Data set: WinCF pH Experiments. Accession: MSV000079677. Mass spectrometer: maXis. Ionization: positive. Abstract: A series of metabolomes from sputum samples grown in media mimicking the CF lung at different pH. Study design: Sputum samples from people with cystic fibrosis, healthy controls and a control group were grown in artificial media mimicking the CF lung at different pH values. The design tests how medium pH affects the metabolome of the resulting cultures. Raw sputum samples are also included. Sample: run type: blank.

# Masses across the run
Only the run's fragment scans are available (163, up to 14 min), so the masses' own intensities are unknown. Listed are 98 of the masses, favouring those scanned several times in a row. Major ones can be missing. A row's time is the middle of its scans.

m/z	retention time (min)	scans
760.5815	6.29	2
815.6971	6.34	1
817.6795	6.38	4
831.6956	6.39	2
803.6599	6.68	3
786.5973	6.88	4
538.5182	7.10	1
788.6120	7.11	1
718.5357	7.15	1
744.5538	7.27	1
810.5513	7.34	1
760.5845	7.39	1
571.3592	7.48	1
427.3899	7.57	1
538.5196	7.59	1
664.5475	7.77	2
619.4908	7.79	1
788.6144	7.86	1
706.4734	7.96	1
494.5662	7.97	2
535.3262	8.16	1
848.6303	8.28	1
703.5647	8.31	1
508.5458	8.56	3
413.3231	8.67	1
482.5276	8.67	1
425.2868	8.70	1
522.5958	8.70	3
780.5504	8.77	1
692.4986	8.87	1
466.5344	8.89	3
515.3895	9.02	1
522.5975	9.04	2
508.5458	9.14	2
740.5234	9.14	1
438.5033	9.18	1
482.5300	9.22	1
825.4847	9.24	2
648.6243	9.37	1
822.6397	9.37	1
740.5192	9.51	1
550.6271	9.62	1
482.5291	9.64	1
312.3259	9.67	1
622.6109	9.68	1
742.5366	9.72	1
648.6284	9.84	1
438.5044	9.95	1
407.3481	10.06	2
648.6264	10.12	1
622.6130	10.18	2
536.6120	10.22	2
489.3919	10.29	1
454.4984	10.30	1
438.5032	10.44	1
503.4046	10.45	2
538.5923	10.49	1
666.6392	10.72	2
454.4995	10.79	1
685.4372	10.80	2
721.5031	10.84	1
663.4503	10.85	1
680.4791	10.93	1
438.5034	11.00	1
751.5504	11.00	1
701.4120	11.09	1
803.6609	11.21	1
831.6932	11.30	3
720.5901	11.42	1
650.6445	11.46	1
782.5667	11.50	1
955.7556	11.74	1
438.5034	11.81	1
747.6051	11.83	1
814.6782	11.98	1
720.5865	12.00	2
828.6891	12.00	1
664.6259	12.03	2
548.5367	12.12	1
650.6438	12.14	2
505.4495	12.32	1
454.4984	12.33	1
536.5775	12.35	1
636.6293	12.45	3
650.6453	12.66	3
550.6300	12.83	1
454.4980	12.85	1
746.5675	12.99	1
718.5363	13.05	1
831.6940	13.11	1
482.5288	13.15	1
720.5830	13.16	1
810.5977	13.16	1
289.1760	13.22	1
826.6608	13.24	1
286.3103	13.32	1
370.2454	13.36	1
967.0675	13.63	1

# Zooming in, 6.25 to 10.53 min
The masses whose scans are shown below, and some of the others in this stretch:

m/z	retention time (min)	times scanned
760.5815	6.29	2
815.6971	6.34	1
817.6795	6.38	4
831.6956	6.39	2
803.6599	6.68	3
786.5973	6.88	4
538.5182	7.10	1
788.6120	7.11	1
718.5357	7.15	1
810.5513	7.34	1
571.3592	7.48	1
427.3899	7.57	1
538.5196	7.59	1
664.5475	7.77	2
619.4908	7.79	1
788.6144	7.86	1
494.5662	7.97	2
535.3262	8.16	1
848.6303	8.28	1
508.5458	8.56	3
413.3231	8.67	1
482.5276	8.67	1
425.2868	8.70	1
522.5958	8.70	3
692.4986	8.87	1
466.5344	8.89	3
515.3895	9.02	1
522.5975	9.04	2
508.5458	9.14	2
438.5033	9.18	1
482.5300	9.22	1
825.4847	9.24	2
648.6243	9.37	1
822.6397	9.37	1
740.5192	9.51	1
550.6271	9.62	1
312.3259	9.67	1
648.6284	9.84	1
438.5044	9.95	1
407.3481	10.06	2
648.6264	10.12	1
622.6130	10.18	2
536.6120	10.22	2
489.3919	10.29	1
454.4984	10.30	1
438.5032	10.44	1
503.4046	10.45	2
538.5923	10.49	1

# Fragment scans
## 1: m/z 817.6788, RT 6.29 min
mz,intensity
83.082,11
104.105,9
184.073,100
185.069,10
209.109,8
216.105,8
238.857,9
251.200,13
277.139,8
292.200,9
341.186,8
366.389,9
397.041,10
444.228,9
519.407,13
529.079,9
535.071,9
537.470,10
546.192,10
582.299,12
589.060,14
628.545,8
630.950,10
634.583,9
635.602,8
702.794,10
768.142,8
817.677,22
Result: Tentatively the lipid PC O-38:2 (C46H90NO7P, [M+NH4]+). Estimated probability 0.57.
Fragment ions:
- 185.069 = C4H14N2O4P+
- 251.200 = C16H27O2+
- 628.545 = C37H75NO4P+
- 817.677 = C46H94N2O7P+ (precursor)

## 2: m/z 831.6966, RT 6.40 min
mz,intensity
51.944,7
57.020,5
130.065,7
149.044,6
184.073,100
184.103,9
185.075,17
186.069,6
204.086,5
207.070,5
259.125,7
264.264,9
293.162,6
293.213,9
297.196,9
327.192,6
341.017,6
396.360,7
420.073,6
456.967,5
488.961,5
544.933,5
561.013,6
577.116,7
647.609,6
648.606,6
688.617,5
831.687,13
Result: Tentatively the lipid SM 42:1;O3 (C47H95N2O7P, [M+H]+). Estimated probability 0.66.
Fragment ions:
- 130.065 = C9H8N+
- 293.162 = C12H26N2O4P+
- 831.687 = C47H96N2O7P+ (precursor)

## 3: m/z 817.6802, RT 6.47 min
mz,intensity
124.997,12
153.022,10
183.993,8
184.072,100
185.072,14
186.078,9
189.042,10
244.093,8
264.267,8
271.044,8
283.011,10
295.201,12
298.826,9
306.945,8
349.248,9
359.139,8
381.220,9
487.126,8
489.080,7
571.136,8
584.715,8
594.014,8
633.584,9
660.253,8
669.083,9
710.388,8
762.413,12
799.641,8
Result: Probably PC O-38:2, C46H90NO7P, as [M+NH4]+. Estimated probability 0.74.
Fragment ions:
- 124.997 = C4HN2O3+
- 189.042 = C6H10N2O3P+
- 244.093 = C7H19NO6P+
- 264.267 = C18H34N+

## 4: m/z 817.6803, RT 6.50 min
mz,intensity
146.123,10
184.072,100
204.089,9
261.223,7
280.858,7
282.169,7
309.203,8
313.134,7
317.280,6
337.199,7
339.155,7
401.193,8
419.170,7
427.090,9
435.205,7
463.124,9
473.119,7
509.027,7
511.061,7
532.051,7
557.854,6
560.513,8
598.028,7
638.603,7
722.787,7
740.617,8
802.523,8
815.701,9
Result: Tentatively the lipid PC O-38:2 (C46H90NO7P, [M+NH4]+). Estimated probability 0.64.
Fragment ions:
- 261.223 = C18H29O+
- 282.169 = C15H24NO4+
- 317.280 = C17H37N2O3+

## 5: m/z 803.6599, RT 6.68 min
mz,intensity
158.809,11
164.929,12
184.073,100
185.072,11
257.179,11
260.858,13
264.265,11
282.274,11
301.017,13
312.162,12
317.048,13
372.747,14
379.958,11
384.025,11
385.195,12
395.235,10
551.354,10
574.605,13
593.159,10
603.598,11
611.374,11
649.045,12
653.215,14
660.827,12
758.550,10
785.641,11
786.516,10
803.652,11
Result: Ion formula probably C45H92N2O7P+. A better scan would help confirm this.

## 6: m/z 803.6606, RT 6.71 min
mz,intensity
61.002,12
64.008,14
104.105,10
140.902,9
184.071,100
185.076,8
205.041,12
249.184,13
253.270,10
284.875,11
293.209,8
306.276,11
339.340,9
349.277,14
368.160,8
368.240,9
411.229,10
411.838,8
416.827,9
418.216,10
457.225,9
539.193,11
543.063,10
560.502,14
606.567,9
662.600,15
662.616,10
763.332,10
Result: Ion formula probably C45H92N2O7P+. A better scan would help confirm this.

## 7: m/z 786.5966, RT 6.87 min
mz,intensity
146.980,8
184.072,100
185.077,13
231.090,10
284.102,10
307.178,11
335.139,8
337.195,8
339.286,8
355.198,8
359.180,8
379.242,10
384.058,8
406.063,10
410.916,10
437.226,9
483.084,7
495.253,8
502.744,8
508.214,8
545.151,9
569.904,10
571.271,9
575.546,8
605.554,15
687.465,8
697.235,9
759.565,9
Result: Ion formula probably C44H85NO8P+. Estimated probability 0.87. Class: Glycerophospholipids. A better scan would help confirm this.
Fragment ions:
- 307.178 = C17H25NO4+•
- 335.139 = C18H24O4P+
- 337.195 = C26H25+
- 379.242 = C29H31+
- 605.554 = C42H71NO+•

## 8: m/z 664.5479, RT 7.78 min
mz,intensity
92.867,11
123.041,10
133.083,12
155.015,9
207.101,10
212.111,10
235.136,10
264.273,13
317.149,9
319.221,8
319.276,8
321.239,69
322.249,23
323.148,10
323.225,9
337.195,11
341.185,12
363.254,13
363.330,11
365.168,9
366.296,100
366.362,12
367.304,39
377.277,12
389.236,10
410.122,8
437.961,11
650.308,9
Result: Ion formula probably C40H74NO6+. A better scan would help confirm this.

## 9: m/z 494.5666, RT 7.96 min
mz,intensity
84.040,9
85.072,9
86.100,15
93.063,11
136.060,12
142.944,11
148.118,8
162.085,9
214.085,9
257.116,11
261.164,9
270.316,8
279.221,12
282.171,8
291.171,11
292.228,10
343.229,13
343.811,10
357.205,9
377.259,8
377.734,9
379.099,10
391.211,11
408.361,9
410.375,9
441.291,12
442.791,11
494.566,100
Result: Ion formula probably C34H72N+. A better scan would help confirm this. Some main peaks are unassigned, so the spectrum may be mixed.

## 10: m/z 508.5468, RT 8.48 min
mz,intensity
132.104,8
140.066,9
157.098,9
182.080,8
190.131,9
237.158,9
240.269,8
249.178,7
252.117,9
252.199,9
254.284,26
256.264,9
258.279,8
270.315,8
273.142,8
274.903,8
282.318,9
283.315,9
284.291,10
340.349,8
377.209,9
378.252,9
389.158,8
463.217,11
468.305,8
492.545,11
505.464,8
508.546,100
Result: Ion formula probably C34H70NO+. A better scan would help confirm this.

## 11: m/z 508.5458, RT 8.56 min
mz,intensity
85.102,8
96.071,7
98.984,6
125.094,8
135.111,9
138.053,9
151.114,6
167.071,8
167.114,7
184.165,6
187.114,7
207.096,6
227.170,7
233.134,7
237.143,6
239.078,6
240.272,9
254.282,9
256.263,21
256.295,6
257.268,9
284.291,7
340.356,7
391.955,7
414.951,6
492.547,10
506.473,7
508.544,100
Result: Ion formula probably C34H70NO+.

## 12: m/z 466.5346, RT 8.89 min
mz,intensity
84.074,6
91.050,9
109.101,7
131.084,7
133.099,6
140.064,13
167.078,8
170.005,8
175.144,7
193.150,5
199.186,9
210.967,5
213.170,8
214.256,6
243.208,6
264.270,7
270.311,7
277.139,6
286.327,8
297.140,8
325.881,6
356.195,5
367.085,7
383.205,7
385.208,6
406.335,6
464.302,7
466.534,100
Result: The ion is C32H68N+. A better scan would help confirm this.

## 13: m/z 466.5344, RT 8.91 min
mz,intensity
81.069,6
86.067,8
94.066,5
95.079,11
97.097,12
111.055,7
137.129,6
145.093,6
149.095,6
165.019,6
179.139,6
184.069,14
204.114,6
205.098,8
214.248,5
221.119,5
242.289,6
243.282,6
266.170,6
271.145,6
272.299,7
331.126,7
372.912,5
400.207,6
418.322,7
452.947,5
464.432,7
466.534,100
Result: Ion formula probably C32H68N+.

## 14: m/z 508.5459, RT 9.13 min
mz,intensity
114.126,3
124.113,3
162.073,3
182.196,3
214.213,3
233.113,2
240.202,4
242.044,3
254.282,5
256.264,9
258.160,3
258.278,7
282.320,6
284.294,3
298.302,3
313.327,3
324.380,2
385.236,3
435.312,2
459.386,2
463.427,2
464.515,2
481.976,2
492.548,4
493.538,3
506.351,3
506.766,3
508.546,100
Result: Ion formula probably C34H70NO+.

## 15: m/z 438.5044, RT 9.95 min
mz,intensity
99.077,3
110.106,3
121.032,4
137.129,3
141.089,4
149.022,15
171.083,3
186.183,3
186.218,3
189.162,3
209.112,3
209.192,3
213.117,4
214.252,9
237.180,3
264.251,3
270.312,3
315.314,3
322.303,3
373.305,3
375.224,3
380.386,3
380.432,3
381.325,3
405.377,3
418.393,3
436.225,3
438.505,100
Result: Ion formula probably C30H64N+. A better scan would help confirm this.

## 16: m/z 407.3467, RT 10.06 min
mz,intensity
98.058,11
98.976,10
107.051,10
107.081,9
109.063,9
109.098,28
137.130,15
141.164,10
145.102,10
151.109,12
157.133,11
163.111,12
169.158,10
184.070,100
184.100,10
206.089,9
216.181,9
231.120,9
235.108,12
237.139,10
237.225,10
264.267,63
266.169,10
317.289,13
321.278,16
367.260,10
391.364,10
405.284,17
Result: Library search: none. No confident formula. Low-mass fragments fit 141.164 C10H21+.

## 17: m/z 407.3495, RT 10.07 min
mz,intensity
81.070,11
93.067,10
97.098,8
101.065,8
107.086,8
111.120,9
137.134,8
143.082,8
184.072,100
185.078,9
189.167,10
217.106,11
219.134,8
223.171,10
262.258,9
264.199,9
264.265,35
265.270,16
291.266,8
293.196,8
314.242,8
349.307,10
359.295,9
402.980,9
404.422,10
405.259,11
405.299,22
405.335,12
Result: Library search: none. No confident formula. Low-mass fragments fit 107.086 C8H11+, 81.070 C6H9+.

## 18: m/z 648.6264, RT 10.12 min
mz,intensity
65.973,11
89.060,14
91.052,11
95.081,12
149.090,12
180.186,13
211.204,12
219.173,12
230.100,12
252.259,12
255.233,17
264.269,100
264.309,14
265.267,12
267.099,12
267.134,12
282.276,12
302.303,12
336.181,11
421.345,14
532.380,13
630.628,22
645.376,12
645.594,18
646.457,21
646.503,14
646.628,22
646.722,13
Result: Ion formula probably C42H82NO3+. Some main peaks are unassigned, so the spectrum may be mixed.

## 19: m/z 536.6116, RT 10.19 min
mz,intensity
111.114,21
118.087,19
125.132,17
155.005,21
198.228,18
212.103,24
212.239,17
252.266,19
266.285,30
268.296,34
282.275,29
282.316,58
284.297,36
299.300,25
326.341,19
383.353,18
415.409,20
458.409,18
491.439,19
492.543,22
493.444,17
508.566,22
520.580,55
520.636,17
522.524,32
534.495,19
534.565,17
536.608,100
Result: Ion formula probably C37H78N+. Some main peaks are unassigned, so the spectrum may be mixed.

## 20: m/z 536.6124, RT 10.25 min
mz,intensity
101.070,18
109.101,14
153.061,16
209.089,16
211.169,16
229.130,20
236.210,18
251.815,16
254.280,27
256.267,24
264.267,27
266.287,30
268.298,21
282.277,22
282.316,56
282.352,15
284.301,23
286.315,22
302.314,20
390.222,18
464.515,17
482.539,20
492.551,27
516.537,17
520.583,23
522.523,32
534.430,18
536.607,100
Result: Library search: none. No confident formula. Low-mass fragments fit 109.101 C8H13+, 101.070 C4H9N2O+.

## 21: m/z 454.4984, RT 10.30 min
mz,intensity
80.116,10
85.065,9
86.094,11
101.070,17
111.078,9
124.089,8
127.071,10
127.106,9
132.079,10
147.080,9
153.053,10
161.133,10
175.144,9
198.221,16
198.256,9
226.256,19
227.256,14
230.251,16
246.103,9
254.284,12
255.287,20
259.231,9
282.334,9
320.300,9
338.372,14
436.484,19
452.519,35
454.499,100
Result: The ion is C30H64NO+. A better scan would help confirm this. Some main peaks are unassigned, so the spectrum may be mixed.

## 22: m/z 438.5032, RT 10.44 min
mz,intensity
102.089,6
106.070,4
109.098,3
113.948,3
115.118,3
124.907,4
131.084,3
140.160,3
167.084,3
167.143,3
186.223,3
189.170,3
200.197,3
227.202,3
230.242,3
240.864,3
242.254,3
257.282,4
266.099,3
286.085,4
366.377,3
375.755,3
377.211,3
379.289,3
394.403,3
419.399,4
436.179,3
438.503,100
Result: Ion formula probably C30H64N+. A better scan would help confirm this.

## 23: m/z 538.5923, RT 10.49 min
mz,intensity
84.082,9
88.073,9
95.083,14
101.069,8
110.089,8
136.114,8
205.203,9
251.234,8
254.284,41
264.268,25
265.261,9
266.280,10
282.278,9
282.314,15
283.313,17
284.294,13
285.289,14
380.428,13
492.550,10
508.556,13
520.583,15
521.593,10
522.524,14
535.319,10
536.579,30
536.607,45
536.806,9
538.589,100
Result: Ion formula probably C36H76NO+.

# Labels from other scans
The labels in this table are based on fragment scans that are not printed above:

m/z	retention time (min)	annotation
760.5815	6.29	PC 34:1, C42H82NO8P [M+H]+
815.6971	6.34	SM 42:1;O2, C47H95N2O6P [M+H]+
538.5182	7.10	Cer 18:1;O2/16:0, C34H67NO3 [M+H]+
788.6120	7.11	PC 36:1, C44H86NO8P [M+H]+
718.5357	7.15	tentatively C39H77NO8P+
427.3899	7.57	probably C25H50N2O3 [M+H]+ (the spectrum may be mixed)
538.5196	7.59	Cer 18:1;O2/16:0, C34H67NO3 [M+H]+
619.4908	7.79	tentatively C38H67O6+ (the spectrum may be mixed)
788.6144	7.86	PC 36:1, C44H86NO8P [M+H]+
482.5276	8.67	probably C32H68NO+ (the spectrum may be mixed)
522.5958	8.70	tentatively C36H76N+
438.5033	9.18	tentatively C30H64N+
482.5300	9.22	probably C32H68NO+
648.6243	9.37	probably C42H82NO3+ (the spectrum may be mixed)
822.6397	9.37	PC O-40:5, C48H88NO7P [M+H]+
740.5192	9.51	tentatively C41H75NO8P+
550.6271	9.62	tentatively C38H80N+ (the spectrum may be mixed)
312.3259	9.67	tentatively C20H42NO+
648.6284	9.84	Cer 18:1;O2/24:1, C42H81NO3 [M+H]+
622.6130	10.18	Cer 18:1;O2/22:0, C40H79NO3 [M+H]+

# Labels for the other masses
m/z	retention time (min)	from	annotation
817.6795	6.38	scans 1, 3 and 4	likely PC O-38:2, C46H90NO7P [M+NH4]+
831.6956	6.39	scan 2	tentatively SM 42:1;O3, C47H95N2O7P [M+H]+
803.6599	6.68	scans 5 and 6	tentatively C45H92N2O7P+
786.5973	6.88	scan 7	tentatively C44H85NO8P+
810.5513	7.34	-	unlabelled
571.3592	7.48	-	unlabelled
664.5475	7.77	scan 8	tentatively C40H74NO6+
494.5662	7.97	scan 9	tentatively C34H72N+ (the spectrum may be mixed)
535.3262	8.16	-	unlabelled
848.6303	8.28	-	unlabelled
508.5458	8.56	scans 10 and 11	tentatively C34H70NO+
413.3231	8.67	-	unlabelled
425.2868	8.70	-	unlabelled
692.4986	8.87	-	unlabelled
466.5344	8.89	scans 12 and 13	probably C32H68N+
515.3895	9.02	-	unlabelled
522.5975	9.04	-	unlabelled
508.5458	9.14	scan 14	tentatively C34H70NO+
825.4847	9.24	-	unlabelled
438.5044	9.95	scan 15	tentatively C30H64N+
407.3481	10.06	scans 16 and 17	unlabelled
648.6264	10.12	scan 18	tentatively C42H82NO3+ (the spectrum may be mixed)
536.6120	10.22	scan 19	tentatively C37H78N+ (the spectrum may be mixed)
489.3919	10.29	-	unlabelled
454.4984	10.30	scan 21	probably C30H64NO+ (the spectrum may be mixed)
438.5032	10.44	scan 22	tentatively C30H64N+
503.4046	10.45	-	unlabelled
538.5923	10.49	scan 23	tentatively C36H76NO+